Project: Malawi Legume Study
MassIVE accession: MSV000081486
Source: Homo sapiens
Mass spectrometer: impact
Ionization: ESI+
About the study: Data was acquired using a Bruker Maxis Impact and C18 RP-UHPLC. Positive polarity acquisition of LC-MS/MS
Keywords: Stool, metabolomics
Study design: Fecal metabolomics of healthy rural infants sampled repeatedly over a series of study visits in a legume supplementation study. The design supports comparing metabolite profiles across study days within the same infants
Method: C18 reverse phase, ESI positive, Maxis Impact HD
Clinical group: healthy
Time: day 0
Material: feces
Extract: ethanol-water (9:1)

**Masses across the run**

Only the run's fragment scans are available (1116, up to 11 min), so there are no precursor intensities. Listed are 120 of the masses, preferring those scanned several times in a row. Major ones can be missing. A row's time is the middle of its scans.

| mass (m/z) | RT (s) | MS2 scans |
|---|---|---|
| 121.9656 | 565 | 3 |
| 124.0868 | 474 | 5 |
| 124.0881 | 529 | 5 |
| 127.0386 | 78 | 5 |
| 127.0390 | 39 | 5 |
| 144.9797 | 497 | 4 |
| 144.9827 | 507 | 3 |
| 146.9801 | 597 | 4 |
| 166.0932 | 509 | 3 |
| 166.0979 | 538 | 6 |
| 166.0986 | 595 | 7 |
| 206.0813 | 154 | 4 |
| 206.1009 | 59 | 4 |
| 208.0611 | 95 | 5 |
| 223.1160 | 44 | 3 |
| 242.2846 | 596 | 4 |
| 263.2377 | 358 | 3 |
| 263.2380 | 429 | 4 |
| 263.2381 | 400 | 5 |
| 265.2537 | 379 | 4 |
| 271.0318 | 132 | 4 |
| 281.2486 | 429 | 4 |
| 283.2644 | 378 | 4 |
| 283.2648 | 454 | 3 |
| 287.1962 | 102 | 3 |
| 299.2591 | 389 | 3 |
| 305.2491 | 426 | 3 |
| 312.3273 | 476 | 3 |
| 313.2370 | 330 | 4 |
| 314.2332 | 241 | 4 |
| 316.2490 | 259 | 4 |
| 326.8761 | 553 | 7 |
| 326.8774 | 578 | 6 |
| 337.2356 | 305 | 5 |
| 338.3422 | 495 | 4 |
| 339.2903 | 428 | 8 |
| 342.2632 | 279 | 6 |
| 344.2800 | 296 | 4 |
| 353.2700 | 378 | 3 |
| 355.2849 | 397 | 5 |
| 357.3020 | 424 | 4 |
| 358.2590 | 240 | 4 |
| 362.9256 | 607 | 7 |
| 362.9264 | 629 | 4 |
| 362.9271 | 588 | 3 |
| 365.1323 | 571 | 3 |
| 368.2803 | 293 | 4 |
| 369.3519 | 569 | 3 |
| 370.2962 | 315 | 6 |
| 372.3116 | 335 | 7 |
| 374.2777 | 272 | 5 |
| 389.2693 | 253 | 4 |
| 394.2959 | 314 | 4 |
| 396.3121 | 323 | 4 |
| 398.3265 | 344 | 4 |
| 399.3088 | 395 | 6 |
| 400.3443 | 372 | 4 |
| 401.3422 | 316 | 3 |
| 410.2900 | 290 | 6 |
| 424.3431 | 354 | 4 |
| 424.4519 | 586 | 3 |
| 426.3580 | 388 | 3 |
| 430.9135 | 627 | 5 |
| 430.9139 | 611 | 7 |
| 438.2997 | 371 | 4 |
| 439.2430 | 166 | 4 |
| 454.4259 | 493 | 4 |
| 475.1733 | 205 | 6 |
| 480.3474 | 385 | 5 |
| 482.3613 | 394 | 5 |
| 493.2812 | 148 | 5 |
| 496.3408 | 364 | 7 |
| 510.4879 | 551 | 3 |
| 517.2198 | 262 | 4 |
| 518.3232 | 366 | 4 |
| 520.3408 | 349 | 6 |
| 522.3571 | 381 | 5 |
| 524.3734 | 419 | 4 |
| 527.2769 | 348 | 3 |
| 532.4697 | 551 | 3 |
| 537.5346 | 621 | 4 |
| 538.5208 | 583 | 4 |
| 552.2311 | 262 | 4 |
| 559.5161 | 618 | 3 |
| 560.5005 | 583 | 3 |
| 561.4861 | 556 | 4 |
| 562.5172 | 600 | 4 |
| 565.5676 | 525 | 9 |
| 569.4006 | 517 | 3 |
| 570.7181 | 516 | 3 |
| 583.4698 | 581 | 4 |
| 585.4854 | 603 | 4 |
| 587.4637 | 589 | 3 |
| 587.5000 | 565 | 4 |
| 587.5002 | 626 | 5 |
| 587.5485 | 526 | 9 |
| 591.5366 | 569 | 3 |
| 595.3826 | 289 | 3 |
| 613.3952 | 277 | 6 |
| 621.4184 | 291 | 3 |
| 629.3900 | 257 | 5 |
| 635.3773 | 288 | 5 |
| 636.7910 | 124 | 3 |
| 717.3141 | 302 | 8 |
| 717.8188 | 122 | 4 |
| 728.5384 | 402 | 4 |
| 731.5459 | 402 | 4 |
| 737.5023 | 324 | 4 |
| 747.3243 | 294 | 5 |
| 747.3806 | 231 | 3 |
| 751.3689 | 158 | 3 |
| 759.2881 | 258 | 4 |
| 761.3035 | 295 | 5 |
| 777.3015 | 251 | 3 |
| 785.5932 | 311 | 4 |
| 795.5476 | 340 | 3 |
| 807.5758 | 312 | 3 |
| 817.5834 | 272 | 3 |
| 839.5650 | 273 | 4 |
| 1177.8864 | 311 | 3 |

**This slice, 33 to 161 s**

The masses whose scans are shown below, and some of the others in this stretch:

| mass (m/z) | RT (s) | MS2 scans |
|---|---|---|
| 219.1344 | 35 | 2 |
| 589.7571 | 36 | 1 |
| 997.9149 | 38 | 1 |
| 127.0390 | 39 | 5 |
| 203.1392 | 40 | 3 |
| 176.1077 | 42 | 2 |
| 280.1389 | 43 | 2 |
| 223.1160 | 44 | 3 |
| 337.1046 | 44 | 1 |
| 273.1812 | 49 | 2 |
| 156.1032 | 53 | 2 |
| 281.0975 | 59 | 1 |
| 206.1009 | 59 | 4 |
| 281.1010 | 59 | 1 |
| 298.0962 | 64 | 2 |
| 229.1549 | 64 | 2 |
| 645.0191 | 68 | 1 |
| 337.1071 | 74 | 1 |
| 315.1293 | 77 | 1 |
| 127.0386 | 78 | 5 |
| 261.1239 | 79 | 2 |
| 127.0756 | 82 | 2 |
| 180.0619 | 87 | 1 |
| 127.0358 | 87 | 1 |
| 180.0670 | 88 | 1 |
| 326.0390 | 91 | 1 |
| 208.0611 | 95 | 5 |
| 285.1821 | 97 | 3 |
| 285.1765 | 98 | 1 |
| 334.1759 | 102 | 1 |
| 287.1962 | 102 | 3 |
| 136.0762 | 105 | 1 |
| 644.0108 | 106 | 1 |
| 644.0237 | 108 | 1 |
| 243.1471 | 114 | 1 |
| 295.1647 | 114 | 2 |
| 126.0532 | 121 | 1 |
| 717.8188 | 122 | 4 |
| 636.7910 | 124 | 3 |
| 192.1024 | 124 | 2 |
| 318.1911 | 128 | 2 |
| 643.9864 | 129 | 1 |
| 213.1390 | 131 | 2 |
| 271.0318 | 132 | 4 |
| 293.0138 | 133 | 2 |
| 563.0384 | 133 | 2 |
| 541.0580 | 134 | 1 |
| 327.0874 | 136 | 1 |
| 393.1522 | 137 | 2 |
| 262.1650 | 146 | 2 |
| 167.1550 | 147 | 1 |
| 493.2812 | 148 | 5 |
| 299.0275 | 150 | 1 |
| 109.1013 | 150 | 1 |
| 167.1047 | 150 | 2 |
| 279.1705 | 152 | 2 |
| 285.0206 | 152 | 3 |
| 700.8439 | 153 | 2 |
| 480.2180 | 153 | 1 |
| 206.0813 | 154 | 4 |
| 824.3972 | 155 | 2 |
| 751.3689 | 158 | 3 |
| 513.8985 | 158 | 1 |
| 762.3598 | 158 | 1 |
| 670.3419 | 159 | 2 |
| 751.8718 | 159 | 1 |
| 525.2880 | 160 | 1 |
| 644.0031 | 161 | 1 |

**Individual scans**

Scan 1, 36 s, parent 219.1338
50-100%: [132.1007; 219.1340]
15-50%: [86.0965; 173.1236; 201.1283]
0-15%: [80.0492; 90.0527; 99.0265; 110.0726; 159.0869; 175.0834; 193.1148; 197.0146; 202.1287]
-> Ion formula probably C9H19N2O4+.

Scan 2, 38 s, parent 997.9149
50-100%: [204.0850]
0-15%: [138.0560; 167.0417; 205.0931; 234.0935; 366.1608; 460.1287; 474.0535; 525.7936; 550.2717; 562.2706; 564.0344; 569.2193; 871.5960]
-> By mass alone: 138.0560 C7H8NO2+. No formula scored well. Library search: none.

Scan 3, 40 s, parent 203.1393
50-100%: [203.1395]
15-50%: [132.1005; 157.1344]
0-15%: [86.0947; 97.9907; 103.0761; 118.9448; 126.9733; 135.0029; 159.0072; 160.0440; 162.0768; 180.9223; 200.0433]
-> Likely formula C9H18N2O3 ([M+H]+, ion C9H19N2O3+).

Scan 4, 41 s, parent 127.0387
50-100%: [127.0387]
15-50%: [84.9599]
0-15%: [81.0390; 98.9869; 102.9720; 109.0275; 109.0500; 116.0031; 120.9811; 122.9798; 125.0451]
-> Likely inorganic or metal-containing ion. (p = 0.80)

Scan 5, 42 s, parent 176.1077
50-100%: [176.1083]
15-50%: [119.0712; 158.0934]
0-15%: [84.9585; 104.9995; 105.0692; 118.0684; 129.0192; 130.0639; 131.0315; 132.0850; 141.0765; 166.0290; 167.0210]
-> The ion is C11H14NO+. This scan alone may not settle the call.

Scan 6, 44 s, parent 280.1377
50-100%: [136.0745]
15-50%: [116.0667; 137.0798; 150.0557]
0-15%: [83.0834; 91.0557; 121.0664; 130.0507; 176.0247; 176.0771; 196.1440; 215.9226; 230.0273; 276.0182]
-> No formula scored well. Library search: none.

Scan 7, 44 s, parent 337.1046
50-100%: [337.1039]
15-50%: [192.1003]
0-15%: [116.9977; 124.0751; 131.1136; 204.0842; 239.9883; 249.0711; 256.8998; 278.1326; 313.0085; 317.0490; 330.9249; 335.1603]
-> Ion formula probably C18H18NaO5+. This ion alone may not settle the call.

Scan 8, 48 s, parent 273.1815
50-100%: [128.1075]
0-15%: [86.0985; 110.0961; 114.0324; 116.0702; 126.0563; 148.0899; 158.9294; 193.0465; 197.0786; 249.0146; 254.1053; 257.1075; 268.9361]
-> Ion formula probably C13H25N2O4+. (p = 0.57).
Peak assignments:
  128.1075 = C7H14NO+
  116.0702 = C5H10NO2+
  110.0961 = C7H12N+

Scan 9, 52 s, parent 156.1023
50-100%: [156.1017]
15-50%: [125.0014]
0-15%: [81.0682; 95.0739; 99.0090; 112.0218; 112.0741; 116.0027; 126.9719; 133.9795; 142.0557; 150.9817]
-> The ion is C8H14NO2+. This scan alone may not settle the call.

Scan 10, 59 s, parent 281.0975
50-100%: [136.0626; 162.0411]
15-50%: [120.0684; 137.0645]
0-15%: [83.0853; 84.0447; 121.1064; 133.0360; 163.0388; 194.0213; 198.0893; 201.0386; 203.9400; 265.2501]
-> By mass alone: 84.0447 C4H6NO+, 83.0853 C6H11+. No formula scored well. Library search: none.

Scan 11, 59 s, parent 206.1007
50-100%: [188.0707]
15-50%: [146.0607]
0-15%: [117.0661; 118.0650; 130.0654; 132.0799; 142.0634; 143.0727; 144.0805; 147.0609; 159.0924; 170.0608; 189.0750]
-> By mass alone: 144.0805 C10H10N+, 130.0654 C9H8N+, 118.0650 C8H8N+. No formula scored well. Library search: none.

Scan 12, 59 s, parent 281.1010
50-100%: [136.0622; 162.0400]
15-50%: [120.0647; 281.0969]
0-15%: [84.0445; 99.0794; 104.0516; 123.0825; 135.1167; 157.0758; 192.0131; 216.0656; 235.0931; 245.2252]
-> Ion formula probably C10H13N6O4+. (p = 0.56).
Ranked candidates for C10H12N6O4 [M+H]+:
  3-hydroxy-2-(7H-purin-6-ylcarbamoylamino)butanoic acid, CC(O)C(NC(=O)Nc1ncnc2nc[nH]c12)C(=O)O: 22%
  something else: 78%
Peak assignments:
  281.0969 = C10H13N6O4+ precursor
  235.0931 = C9H11N6O2+ (loss of CH2O2)
  136.0622 = C5H6N5+
  84.0445 = C4H6NO+

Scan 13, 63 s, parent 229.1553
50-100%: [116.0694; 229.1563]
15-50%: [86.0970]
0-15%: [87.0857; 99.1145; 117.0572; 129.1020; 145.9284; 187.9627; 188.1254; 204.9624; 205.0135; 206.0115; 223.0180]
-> The ion is C11H21N2O3+. This scan alone may not settle the call.

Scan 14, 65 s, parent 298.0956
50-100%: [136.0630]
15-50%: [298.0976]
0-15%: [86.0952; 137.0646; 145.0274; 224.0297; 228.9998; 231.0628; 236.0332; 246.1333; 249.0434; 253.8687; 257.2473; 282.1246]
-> Tentatively 5'-methylthioadenosine, CSCC1OC(n2cnc3c(N)ncnc32)C(O)C1O (C11H15N5O3S, [M+H]+). This scan alone may not settle the call. (p = 0.51).
Ranked candidates for C11H15N5O3S [M+H]+:
  5'-methylthioadenosine, CSCC1OC(n2cnc3c(N)ncnc32)C(O)C1O: 51%
  CSC1C(O)C(CO)OC1n1cnc2c(N)ncnc21: 10%
  CC1(n2cnc3c(N)ncnc32)OC(CO)C(O)C1S: 4%
  something else: 35%
Peak assignments:
  298.0976 = C11H16N5O3S+ precursor
  249.0434 = C10H9N4O2S+
  136.0630 = C7H8N2O+•

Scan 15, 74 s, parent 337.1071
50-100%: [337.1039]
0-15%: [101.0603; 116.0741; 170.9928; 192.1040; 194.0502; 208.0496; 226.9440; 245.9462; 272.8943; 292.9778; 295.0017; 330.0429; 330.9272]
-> Ion formula probably C18H18NaO5+. This ion alone may not settle the call.

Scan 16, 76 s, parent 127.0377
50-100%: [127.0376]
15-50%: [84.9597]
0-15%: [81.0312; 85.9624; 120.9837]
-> Likely inorganic or metal-containing ion. This scan alone may not settle the call. (p = 0.72)

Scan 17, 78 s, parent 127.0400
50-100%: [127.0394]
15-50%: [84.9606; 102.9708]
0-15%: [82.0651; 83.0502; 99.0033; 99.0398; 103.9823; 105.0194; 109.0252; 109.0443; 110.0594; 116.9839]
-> Ion formula probably C6H7O3+.

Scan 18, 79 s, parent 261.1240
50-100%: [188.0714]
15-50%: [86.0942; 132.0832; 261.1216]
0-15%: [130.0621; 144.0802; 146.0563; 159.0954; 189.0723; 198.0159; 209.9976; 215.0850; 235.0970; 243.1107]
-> Likely formula C14H16N2O3 ([M+H]+, ion C14H17N2O3+). (p = 0.90).
Peak assignments:
  261.1216 = C14H17N2O3+ precursor
  188.0714 = C11H10NO2+ (loss of C3H7NO)
  144.0802 = C10H10N+

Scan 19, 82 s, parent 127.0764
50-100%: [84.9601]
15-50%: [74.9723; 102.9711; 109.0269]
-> Ion formula probably C7H11O2+. This scan alone may not settle the call.

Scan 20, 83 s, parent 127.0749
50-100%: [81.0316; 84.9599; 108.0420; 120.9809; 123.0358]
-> Ion formula probably C7H11O2+.

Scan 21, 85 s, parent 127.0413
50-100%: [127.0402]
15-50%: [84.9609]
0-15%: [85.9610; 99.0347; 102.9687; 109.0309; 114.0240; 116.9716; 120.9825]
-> Likely inorganic or metal-containing ion. (p = 0.80)

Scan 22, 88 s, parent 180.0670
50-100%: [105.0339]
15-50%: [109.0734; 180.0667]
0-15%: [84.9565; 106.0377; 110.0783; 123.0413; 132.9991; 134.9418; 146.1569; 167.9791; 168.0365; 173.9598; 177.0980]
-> The ion is C9H10NO3+. This scan alone may not settle the call. (p = 0.98).
Peak assignments:
  180.0667 = C9H10NO3+ precursor
  105.0339 = C7H5O+ (loss of C2H5NO2)

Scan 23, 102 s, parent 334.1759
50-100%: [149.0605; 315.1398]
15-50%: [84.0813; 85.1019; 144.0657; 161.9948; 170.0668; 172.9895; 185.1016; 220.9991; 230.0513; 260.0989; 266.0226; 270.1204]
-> Ion formula probably C17H24N3O4+. Some main peaks are unassigned, so the spectrum may be mixed.

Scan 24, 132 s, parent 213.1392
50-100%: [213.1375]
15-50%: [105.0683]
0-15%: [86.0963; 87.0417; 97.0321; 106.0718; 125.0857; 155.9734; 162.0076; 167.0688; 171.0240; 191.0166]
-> The ion is C14H17N2+. This scan alone may not settle the call.

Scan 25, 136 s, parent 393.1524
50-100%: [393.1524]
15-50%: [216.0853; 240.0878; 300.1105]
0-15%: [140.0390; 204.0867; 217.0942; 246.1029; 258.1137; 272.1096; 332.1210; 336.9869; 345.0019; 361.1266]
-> Ion formula probably C16H21N6O6+. This scan alone may not settle the call. (p = 0.72).
Ranked candidates for C16H20N6O6 [M+H]+:
  COC(=O)NC(C(=O)OC)C(O)Cc1c(C)nc2n(C)c3nc[nH]c3c(=O)n12: 27%
  something else: 73%
Peak assignments:
  393.1524 = C16H21N6O6+ precursor
  361.1266 = C15H17N6O5+ (loss of CH4O)
  332.1210 = C14H16N6O4+•
  300.1105 = C14H14N5O3+ (loss of C2H7NO3)
  217.0942 = C7H13N4O4+
  216.0853 = C7H12N4O4+•
  204.0867 = C8H14NO5+

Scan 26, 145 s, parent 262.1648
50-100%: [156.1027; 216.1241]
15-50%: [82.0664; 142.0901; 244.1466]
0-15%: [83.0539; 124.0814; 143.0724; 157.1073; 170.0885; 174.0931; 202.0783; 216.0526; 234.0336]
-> Likely formula C12H23NO5 ([M+H]+, ion C12H24NO5+). (p = 0.75).
Ranked candidates for C12H23NO5 [M+H]+:
  methyl 4-(2,2-diethoxyethyl)morpholine-3-carboxylate, CCOC(CN1CCOCC1C(=O)OC)OCC: 6%
  methyl 4-(2,2-diethoxyethyl)morpholine-2-carboxylate, CCOC(CN1CCOC(C(=O)OC)C1)OCC: 4%
  something else: 90%
Peak assignments:
  216.1241 = C10H18NO4+ (loss of C2H6O)
  156.1027 = C8H14NO2+

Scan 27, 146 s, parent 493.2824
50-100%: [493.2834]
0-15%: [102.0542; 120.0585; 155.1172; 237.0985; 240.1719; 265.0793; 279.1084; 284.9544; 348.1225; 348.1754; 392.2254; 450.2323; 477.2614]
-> The ion is C28H37N4O4+. This scan alone may not settle the call.

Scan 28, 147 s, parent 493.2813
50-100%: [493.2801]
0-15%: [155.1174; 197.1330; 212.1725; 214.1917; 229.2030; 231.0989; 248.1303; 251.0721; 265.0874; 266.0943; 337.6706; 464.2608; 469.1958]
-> [M+H]+ of C28H36N4O4; a weak lead is O=C1C2c3cc(ccc3OC2c2ccc(O)cc2)C2CC(O)=NCCCN1CCCCNCCCN2 or something close to it. This scan alone may not settle the call. (p = 0.51).
Ranked candidates for C28H36N4O4 [M+H]+:
  O=C1C2c3cc(ccc3OC2c2ccc(O)cc2)C2CC(O)=NCCCN1CCCCNCCCN2: 38%
  O=C1CC2NCCCNCCCCN(CCCN1)C(=O)C1c3c(cccc32)OC1c1ccc(O)cc1: 11%
  O=C1CC2NCCCNCCCCN(CCCN1)C(=O)C=Cc1ccc(O)c(c1)Oc1ccc2cc1: 5%
  something else: 46%
Peak assignments:
  493.2801 = C28H37N4O4+ precursor
  266.0943 = C17H14O3+•
  265.0874 = C17H13O3+
  248.1303 = C17H16N2+•
  231.0989 = C12H13N3O2+•
  229.2030 = C11H25N4O+
  214.1917 = C11H24N3O+
  197.1330 = C15H17+
  155.1174 = C8H15N2O+

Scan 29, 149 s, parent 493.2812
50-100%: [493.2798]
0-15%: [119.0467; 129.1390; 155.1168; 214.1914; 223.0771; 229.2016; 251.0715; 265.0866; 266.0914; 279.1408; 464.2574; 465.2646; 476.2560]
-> Likely formula C28H36N4O4 ([M+H]+, ion C28H37N4O4+). (p = 0.88).
Ranked candidates for C28H36N4O4 [M+H]+:
  O=C1C2c3cc(ccc3OC2c2ccc(O)cc2)C2CC(O)=NCCCN1CCCCNCCCN2: 27%
  O=C1CC2NCCCNCCCCN(CCCN1)C(=O)C=Cc1ccc(O)c(c1)Oc1ccc2cc1: 15%
  O=C1CC2NCCCNCCCCN(CCCN1)C(=O)C1c3c(cccc32)OC1c1ccc(O)cc1: 14%
  something else: 44%
Peak assignments:
  493.2798 = C28H37N4O4+ precursor
  476.2560 = C28H34N3O4+ (loss of NH3)
  465.2646 = C27H35N3O4+•
  464.2574 = C27H34N3O4+ (loss of CH3N)
  265.0866 = C17H13O3+
  251.0715 = C16H11O3+
  229.2016 = C11H25N4O+
  214.1914 = C11H24N3O+
  129.1390 = C7H17N2+

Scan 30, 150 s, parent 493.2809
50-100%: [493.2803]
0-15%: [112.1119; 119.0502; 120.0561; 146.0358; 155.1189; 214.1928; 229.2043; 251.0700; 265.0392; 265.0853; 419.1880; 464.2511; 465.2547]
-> Likely formula C28H36N4O4 ([M+H]+, ion C28H37N4O4+). (p = 0.89).
Ranked candidates for C28H36N4O4 [M+H]+:
  O=C1C2c3cc(ccc3OC2c2ccc(O)cc2)C2CC(O)=NCCCN1CCCCNCCCN2: 27%
  O=C1CC2NCCCNCCCCN(CCCN1)C(=O)C=Cc1ccc(O)c(c1)Oc1ccc2cc1: 15%
  O=C1CC2NCCCNCCCCN(CCCN1)C(=O)C1c3c(cccc32)OC1c1ccc(O)cc1: 14%
  something else: 44%
Peak assignments:
  493.2803 = C28H37N4O4+ precursor
  265.0853 = C17H13O3+
  251.0700 = C16H11O3+
  155.1189 = C8H15N2O+
  146.0358 = C7H4N3O+
  120.0561 = C6H6N3+
  119.0502 = C8H7O+
  112.1119 = C7H14N+

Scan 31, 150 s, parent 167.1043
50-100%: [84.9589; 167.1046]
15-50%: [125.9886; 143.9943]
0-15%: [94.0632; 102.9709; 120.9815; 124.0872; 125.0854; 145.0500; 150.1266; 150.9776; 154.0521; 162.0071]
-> Likely inorganic or metal-containing ion. This scan alone may not settle the call. (p = 0.68)

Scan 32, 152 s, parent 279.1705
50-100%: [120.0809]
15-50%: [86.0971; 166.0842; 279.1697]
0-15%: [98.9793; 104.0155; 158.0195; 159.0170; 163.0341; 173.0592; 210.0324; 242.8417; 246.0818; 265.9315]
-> Likely formula C15H22N2O3 ([M+H]+, ion C15H23N2O3+). (p = 0.87).
Ranked candidates for C15H22N2O3 [M+H]+:
  H-Leu-Phe-OH, CC(C)CC(N)C(=O)NC(Cc1ccccc1)C(=O)O: 10%
  something else: 90%
Peak assignments:
  279.1697 = C15H23N2O3+ precursor
  120.0809 = C8H10N+
  86.0971 = C5H12N+

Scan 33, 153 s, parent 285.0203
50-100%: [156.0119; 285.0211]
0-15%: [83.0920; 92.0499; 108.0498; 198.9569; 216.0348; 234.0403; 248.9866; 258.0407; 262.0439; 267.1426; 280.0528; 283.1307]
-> Tentatively Sulfachloropyridazine, Nc1ccc(S(=O)(=O)Nc2ccc(Cl)nn2)cc1 (C10H9ClN4O2S, [M+H]+). (p = 0.56). Class: Benzene and substituted derivatives.
Ranked candidates for C10H9ClN4O2S [M+H]+:
  Sulfachloropyridazine, Nc1ccc(S(=O)(=O)Nc2ccc(Cl)nn2)cc1: 56%
  Sulfaclozine, Nc1ccc(S(=O)(=O)Nc2cncc(Cl)n2)cc1: 29%
  something else: 15%
Peak assignments:
  285.0211 = C10H10ClN4O2S+ precursor
  156.0119 = C6H6NO2S+
  92.0499 = C6H6N+

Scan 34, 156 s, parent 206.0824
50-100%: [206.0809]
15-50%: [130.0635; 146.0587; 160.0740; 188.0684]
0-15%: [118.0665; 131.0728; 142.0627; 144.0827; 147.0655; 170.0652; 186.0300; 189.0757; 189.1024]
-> The ion is C11H12NO3+. This scan alone may not settle the call.

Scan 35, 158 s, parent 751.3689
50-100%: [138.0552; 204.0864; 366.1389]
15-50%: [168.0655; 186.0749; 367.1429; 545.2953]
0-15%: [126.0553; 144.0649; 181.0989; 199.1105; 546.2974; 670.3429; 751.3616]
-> By mass alone: 144.0649 C6H10NO3+, 126.0553 C6H8NO2+. No formula scored well. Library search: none.

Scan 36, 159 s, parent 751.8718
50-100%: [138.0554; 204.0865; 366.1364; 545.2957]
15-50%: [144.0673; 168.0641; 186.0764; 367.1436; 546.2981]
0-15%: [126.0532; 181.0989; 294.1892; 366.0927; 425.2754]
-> By mass alone: 138.0554 C7H8NO2+. No formula scored well. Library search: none.

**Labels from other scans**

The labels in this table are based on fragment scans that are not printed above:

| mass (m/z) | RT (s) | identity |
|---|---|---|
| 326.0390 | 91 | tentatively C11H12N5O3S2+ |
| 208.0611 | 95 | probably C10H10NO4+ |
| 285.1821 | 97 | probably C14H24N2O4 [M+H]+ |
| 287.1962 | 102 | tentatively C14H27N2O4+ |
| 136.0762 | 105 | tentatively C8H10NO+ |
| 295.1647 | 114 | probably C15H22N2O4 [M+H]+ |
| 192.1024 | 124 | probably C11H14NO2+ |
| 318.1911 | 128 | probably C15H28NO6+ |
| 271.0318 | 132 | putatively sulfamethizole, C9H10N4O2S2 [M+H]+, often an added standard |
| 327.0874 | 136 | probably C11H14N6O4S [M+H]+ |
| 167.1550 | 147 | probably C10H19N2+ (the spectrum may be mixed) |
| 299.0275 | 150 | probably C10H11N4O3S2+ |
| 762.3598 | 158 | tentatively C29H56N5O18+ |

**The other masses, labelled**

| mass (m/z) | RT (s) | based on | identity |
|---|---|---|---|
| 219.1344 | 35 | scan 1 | tentatively C9H19N2O4+ |
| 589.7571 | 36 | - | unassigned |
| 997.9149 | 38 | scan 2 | unassigned |
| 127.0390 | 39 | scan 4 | probably an inorganic or metal-containing ion |
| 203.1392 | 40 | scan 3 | probably C9H18N2O3 [M+H]+ |
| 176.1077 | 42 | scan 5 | probably C11H14NO+ |
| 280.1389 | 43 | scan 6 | unassigned |
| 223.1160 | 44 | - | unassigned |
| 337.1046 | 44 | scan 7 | tentatively C18H18NaO5+ |
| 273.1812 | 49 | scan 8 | tentatively C13H25N2O4+ |
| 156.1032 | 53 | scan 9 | probably C8H14NO2+ |
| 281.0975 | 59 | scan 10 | unassigned |
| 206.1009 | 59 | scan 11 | unassigned |
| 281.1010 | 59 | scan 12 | tentatively C10H13N6O4+ |
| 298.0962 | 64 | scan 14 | tentatively 5'-methylthioadenosine, C11H15N5O3S [M+H]+ |
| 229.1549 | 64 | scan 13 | probably C11H21N2O3+ |
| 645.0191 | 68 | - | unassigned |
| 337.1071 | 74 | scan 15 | tentatively C18H18NaO5+ |
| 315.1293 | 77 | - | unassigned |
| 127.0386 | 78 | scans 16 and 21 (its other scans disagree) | probably an inorganic or metal-containing ion |
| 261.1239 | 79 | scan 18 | probably C14H16N2O3 [M+H]+ |
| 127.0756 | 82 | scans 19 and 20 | tentatively C7H11O2+ |
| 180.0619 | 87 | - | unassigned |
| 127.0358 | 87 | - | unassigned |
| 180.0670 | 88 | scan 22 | probably C9H10NO3+ |
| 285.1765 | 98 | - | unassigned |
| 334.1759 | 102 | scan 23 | tentatively C17H24N3O4+ (the spectrum may be mixed) |
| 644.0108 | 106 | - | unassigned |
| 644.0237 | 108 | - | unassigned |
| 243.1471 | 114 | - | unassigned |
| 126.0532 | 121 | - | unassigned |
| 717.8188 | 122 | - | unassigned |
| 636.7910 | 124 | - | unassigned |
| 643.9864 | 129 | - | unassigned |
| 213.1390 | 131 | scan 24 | probably C14H17N2+ |
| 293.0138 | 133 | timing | probably [M+Na]+ of the molecule that gives 271.0318 (putatively sulfamethizole), often an added standard |
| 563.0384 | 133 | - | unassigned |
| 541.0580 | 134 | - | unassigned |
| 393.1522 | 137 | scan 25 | tentatively C16H21N6O6+ |
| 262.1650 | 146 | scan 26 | probably C12H23NO5 [M+H]+ |
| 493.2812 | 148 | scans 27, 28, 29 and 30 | tentatively O=C1C2c3cc(ccc3OC2c2ccc(O)cc2)C2CC(O)=NCCCN1CCCCNCCCN2 or an isomer, C28H36N4O4 [M+H]+ |
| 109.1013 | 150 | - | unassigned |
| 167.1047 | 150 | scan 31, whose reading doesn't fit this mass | unassigned |
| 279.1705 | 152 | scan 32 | probably C15H22N2O3 [M+H]+ |
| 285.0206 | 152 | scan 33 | tentatively Sulfachloropyridazine, C10H9ClN4O2S [M+H]+, often an added standard |
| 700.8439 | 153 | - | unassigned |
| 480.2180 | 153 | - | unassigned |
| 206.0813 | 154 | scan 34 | probably C11H12NO3+ |
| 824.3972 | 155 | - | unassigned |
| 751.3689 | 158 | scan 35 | unassigned |
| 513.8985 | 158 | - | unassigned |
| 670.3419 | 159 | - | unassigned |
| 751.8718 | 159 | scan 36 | unassigned |
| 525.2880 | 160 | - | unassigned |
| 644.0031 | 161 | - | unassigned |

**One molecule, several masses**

- At 132 s, 2 masses probably come from one molecule, putatively sulfamethizole (C9H10N4O2S2), often an added standard: 271.0318 [M+H]+ and 293.0138 [M+Na]+.